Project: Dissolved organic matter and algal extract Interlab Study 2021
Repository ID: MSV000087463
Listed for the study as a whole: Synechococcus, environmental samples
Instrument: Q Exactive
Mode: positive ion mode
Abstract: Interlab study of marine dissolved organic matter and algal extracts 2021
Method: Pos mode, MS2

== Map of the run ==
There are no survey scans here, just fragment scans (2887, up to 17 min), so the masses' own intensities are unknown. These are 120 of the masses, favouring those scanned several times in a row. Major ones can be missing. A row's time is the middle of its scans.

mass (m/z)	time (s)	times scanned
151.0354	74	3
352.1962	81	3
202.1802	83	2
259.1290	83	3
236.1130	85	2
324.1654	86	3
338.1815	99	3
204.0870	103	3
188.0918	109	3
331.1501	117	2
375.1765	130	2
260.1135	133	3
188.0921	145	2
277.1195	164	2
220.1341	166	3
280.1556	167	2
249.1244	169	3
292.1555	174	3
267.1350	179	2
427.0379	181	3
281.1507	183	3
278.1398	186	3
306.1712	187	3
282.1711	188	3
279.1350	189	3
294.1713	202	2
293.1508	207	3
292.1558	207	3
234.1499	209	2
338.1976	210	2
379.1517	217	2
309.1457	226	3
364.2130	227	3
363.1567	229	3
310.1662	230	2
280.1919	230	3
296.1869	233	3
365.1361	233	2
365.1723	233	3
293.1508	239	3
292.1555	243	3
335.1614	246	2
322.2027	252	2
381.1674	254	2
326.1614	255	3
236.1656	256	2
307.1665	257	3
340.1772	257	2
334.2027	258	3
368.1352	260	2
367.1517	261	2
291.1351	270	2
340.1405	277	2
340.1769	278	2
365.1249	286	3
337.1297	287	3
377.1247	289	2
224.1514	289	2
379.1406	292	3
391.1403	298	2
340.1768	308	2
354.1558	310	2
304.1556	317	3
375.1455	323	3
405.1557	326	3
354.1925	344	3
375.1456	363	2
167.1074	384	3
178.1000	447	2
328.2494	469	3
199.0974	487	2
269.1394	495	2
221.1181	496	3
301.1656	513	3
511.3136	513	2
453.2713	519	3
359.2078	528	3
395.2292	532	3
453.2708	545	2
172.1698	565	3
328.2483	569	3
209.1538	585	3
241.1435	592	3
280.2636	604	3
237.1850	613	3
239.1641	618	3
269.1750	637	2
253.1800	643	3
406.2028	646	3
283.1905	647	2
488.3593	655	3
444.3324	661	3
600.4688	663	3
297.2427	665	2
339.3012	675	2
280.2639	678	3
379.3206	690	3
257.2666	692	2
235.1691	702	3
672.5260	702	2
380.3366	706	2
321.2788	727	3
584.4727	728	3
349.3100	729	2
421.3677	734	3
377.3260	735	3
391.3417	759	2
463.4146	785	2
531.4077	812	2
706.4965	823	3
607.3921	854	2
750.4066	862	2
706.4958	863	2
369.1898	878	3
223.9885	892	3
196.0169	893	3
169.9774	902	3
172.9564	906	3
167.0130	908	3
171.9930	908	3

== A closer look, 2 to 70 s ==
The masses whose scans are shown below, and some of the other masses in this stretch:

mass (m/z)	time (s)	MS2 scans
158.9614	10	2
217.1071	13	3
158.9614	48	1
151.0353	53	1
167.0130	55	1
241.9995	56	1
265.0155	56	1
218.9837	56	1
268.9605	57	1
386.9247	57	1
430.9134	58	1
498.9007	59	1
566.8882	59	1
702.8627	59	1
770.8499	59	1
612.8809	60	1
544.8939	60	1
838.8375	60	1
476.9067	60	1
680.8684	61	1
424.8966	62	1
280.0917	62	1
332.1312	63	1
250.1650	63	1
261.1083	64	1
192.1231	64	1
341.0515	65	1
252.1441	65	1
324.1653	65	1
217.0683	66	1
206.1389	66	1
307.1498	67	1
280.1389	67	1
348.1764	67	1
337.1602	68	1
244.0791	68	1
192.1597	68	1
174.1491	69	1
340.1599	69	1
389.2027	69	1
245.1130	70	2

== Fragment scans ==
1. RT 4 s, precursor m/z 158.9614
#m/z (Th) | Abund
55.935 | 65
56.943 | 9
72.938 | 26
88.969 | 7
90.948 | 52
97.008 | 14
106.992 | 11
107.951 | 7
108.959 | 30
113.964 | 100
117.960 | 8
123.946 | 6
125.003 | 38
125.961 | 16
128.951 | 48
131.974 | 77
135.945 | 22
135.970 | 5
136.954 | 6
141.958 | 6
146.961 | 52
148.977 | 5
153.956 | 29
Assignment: Reads as salt cluster ion. Confidence 0.80.

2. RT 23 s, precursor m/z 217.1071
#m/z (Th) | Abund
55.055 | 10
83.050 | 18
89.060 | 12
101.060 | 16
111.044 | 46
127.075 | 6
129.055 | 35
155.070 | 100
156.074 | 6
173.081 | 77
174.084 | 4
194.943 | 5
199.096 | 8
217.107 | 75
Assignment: [M+H]+ of C10H16O5; a weak lead is Lactone G (AA-DEG), O=C1CCCCC(=O)OCCOCCO1 or something close to it. Confidence 0.63.
Assigned peaks:
  217.107 precursor
  199.096 C10H15O4+ (H2O lost)
  173.081 C8H13O4+ (C2H4O lost)
  155.070 C8H11O3+ (C2H6O2 lost)
  129.055 C6H9O3+ (C4H8O2 lost)
  127.075 C7H11O2+ (C3H6O3 lost)
  111.044 C6H7O2+
  101.060 C5H9O2+
  89.060 C4H9O2+
  83.050 C5H7O+
  55.055 C4H7+
Ranked candidates for C10H16O5 [M+H]+:
  Lactone G (AA-DEG), O=C1CCCCC(=O)OCCOCCO1, p=0.36
  not listed, p=0.64

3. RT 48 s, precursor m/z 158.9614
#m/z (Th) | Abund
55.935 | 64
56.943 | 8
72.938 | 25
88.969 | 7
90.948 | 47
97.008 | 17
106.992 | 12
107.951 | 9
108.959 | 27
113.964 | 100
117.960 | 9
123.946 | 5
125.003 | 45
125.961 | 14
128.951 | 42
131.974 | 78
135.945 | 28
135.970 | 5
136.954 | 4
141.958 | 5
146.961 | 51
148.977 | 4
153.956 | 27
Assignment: Reads as salt cluster ion. Confidence 0.80.

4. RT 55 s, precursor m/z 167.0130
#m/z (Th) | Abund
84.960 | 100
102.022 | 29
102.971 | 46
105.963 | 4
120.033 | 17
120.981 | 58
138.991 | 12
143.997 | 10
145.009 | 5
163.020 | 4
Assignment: Reads as inorganic or metal-containing ion. Confidence 0.80.

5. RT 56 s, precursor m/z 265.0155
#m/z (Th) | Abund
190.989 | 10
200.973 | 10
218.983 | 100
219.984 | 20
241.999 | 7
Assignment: Reads as inorganic or metal-containing ion. Confidence 0.80.

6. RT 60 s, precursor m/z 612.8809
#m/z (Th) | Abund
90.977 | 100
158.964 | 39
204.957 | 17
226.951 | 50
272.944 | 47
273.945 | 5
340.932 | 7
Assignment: Reads as inorganic or metal-containing ion. Confidence 0.80.

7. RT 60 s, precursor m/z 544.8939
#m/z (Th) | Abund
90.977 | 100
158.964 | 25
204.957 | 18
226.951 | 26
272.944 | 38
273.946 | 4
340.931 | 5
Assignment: Reads as inorganic or metal-containing ion. Confidence 0.80.

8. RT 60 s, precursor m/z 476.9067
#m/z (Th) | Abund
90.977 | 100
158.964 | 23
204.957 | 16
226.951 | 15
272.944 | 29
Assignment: Reads as inorganic or metal-containing ion. Confidence 0.80.

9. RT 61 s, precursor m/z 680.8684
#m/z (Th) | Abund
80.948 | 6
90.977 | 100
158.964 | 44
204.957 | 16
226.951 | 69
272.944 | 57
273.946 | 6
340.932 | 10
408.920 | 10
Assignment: Reads as inorganic or metal-containing ion. Confidence 0.80.

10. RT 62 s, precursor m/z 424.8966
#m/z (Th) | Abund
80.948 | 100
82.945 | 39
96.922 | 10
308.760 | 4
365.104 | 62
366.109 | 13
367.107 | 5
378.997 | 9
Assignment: Reads as inorganic or metal-containing ion. This scan alone may not settle the call. Confidence 0.60.

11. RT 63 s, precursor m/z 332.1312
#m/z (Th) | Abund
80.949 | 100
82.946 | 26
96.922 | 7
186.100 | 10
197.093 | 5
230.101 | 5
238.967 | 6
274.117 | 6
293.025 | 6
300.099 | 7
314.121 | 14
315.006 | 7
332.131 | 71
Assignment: The ion is C12H23NNaO8+. This ion alone may not settle the call. Much of the strong signal is not assigned to this ion.

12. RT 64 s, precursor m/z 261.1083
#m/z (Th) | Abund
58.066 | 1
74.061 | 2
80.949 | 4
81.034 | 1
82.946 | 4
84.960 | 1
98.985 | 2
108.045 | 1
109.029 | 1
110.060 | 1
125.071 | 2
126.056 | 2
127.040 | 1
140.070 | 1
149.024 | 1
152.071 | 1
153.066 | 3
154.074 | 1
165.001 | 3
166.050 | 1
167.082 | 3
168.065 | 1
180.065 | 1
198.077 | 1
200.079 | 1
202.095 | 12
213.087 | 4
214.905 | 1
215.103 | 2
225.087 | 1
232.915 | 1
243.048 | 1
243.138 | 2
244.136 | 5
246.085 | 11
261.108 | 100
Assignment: C10H17N2O6+; most likely C10H16N2O6 as [M+H]+. No structure assigned. Confidence 0.98. Likely class: Carboxylic acids and derivatives.
Assigned peaks:
  261.108 precursor
  225.087 C10H13N2O4+ (2 H2O lost)
  215.103 C9H15N2O4+ (CH2O2 lost)
  213.087 C9H13N2O4+ (CH4O2 lost)
  198.077 C9H12NO4+ (CH5NO2 lost)
  180.065 C9H10NO3+
  168.065 C8H10NO3+ (C2H7NO3 lost)
  167.082 C8H11N2O2+ (C2H6O4 lost)
  166.050 C8H8NO3+
  153.066 C7H9N2O2+
  152.071 C8H10NO2+
  149.024 C8H5O3+
  140.070 C7H10NO2+
  127.040 C6H7O3+
  126.056 C6H8NO2+
  125.071 C6H9N2O+
  110.060 C6H8NO+
  109.029 C6H5O2+
  108.045 C6H6NO+
  81.034 C5H5O+
  74.061 C3H8NO+
  58.066 C3H8N+

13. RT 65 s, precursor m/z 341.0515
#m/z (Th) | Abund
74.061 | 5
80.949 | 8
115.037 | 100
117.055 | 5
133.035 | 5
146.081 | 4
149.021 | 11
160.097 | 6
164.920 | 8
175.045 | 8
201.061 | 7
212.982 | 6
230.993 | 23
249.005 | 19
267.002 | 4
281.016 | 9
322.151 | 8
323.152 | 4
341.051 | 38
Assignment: [M+Na]+ of C9H18O10S; a weak lead is O=S(=O)(O)CC1OC(OCC(O)CO)C(O)C(O)C1O or something close to it. Confidence 0.66. Likely class: Glycerolipids.
Assigned peaks:
  341.051 precursor
  201.061 C5H13O8+
  175.045 C7H11O3S+
  117.055 C5H9O3+
  115.037 C3H8NaO3+

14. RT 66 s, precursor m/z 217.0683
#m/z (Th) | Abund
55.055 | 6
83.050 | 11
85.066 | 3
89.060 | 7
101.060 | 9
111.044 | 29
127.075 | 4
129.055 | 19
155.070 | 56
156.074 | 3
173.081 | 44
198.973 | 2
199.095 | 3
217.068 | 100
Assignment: Fragments with one fitting formula: 89.060 C4H9O2+, 55.055 C4H7+. No formula scored well. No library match.

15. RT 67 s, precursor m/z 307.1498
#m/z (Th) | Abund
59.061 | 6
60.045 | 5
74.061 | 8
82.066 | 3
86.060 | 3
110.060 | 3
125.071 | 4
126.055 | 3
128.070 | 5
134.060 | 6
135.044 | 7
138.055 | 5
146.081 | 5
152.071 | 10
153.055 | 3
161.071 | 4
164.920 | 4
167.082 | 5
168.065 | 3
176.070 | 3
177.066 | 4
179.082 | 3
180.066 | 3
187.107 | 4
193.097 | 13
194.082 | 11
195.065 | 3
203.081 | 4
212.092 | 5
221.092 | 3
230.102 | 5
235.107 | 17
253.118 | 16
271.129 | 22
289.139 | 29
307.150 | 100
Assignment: C12H23N2O7+; most likely C12H22N2O7 as [M+H]+. No structure assigned. Confidence 0.95.
Assigned peaks:
  307.150 precursor
  289.139 C12H21N2O6+ (H2O lost)
  271.129 C12H19N2O5+ (2 H2O lost)
  253.118 C12H17N2O4+ (3 H2O lost)
  235.107 C12H15N2O3+
  230.102 C10H16NO5+ (C2H7NO2 lost)
  221.092 C11H13N2O3+
  212.092 C10H14NO4+
  203.081 C11H11N2O2+
  195.065 C10H11O4+
  194.082 C10H12NO3+
  193.097 C10H13N2O2+
  187.107 C8H15N2O3+
  180.066 C9H10NO3+
  179.082 C9H11N2O2+
  177.066 C9H9N2O2+
  176.070 C10H10NO2+
  168.065 C8H10NO3+
  167.082 C8H11N2O2+
  161.071 C9H9N2O+
  153.055 C8H9O3+
  152.071 C8H10NO2+
  146.081 C6H12NO3+
  138.055 C7H8NO2+
  135.044 C8H7O2+
  134.060 C8H8NO+
  128.070 C6H10NO2+
  126.055 C6H8NO2+
  125.071 C6H9N2O+
  110.060 C6H8NO+
  86.060 C4H8NO+
  82.066 C5H8N+
  74.061 C3H8NO+
  60.045 C2H6NO+
  59.061 C2H7N2+

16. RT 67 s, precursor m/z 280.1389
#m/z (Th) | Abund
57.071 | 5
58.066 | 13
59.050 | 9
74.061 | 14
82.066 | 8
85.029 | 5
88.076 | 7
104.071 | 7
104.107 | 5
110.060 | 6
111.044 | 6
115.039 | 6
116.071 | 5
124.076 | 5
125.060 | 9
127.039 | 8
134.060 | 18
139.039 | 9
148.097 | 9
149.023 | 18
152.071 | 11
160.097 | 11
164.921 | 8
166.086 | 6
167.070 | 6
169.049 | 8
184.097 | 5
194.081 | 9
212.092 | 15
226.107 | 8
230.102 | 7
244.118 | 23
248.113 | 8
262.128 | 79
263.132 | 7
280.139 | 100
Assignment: Tentative composition C11H22NO7+. Confidence 0.57.
Assigned peaks:
  280.139 precursor
  262.128 C11H20NO6+ (H2O lost)
  248.113 C10H18NO6+ (CH4O lost)
  244.118 C11H18NO5+ (2 H2O lost)
  230.102 C10H16NO5+
  226.107 C11H16NO4+ (3 H2O lost)
  212.092 C10H14NO4+
  194.081 C10H12NO3+
  184.097 C9H14NO3+
  169.049 C8H9O4+
  167.070 C9H11O3+
  166.086 C9H12NO2+
  160.097 C7H14NO3+
  152.071 C8H10NO2+
  149.023 C8H5O3+
  148.097 C6H14NO3+
  139.039 C7H7O3+
  134.060 C8H8NO+
  127.039 C6H7O3+
  125.060 C7H9O2+
  124.076 C7H10NO+
  116.071 C5H10NO2+
  115.039 C5H7O3+
  111.044 C6H7O2+
  110.060 C6H8NO+
  104.107 C5H14NO+
  104.071 C4H10NO2+
  88.076 C4H10NO+
  85.029 C4H5O2+
  82.066 C5H8N+
  74.061 C3H8NO+
  59.050 C3H7O+
  58.066 C3H8N+
  57.071 C4H9+

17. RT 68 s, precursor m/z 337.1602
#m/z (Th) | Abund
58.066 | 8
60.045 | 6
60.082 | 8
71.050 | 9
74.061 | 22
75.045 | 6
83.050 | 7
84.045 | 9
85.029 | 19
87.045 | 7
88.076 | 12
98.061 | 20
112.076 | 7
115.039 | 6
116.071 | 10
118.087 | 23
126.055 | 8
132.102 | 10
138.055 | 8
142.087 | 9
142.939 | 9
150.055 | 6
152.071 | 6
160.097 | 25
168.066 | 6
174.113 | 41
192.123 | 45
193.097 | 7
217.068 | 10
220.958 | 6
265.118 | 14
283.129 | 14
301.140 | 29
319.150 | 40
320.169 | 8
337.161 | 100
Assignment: Neutral losses: H2O to 319.150, 2 H2O to 301.140, 3 H2O to 283.129. Candidate ion formulas, none certain: C13H25N2O8+, score 0.54. The first would be C13H24N2O8 as [M+H]+. Under C13H25N2O8+: assigned ions: 319.150 C13H23N2O7+, 301.140 C13H21N2O6+, 283.129 C13H19N2O5+, 265.118 C13H17N2O4+, 217.068 C4H13N2O8+, 193.097 C10H13N2O2+, 192.123 C8H18NO4+, 174.113 C8H16NO3+, 168.066 C8H10NO3+, 160.097 C7H14NO3+, 152.071 C8H10NO2+, 150.055 C8H8NO2+, 142.087 C7H12NO2+, 138.055 C7H8NO2+, 132.102 C6H14NO2+, 126.055 C6H8NO2+, 118.087 C5H12NO2+, 116.071 C5H10NO2+, 115.039 C5H7O3+, 112.076 C6H10NO+, 98.061 C5H8NO+, 88.076 C4H10NO+, 87.045 C4H7O2+, 85.029 C4H5O2+, 84.045 C4H6NO+, 83.050 C5H7O+, 75.045 C3H7O2+, 74.061 C3H8NO+, 71.050 C4H7O+, 60.082 C3H10N+, 60.045 C2H6NO+, 58.066 C3H8N+. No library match.

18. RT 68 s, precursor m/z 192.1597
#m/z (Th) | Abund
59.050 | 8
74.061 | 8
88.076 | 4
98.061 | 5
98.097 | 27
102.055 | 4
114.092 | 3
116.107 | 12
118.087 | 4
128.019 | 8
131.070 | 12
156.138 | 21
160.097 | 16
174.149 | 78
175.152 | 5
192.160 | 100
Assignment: [M+H]+ of C9H21NO3. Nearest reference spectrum Triisopropanolamine, CC(O)CN(CC(C)O)CC(C)O; the fit is partial, so an isomer is as likely.
Assigned peaks:
  192.160 precursor
  174.149 C9H20NO2+ (H2O lost)
  156.138 C9H18NO+ (2 H2O lost)
  116.107 C6H14NO+ (C3H8O2 lost)
  114.092 C6H12NO+
  98.097 C6H12N+
  59.050 C3H7O+

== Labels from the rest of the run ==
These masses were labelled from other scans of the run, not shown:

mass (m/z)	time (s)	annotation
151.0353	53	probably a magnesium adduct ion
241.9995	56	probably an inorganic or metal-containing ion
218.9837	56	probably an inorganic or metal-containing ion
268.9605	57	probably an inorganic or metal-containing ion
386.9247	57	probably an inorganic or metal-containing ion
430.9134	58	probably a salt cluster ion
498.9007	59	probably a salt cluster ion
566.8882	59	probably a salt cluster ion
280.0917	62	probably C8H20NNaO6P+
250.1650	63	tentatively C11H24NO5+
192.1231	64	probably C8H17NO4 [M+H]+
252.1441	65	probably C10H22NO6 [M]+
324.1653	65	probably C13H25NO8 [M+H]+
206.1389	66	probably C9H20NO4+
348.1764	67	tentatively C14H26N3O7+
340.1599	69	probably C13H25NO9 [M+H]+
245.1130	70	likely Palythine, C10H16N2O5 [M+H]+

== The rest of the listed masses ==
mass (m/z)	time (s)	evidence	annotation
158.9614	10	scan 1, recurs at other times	probably a salt cluster ion (perhaps background, or a peak's tail)
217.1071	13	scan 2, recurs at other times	tentatively Lactone G (AA-DEG) or an isomer, C10H16O5 [M+H]+, usually a lab contaminant (perhaps background, or a peak's tail)
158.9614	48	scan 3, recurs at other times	probably a salt cluster ion (perhaps background, or a peak's tail)
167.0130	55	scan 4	probably an inorganic or metal-containing ion
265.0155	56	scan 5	probably an inorganic or metal-containing ion
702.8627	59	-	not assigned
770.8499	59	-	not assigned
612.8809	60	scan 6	probably an inorganic or metal-containing ion
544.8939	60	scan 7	probably an inorganic or metal-containing ion
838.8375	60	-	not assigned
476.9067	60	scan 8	probably an inorganic or metal-containing ion
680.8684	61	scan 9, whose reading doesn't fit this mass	not assigned
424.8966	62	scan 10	probably an inorganic or metal-containing ion
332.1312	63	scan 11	probably C12H23NNaO8+ (the spectrum may be mixed)
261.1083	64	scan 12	probably C10H16N2O6 [M+H]+
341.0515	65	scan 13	tentatively O=S(=O)(O)CC1OC(OCC(O)CO)C(O)C(O)C1O or an isomer, C9H18O10S [M+Na]+
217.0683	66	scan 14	not assigned
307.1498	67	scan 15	probably C12H22N2O7 [M+H]+
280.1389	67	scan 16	tentatively C11H22NO7+
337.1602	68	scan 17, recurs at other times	not assigned (perhaps background, or a peak's tail)
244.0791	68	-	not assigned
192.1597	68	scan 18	tentatively Triisopropanolamine or an isomer, C9H21NO3 [M+H]+, usually a lab contaminant
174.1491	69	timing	probably [M+H-H2O]+ of the molecule that gives 192.1597 (tentatively Triisopropanolamine or an isomer), usually a lab contaminant
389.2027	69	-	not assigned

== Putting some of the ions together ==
- At 68 s, 2 masses probably come from one molecule, tentatively Triisopropanolamine or an isomer (C9H21NO3), usually a lab contaminant: 192.1597 [M+H]+ and 174.1491 [M+H-H2O]+.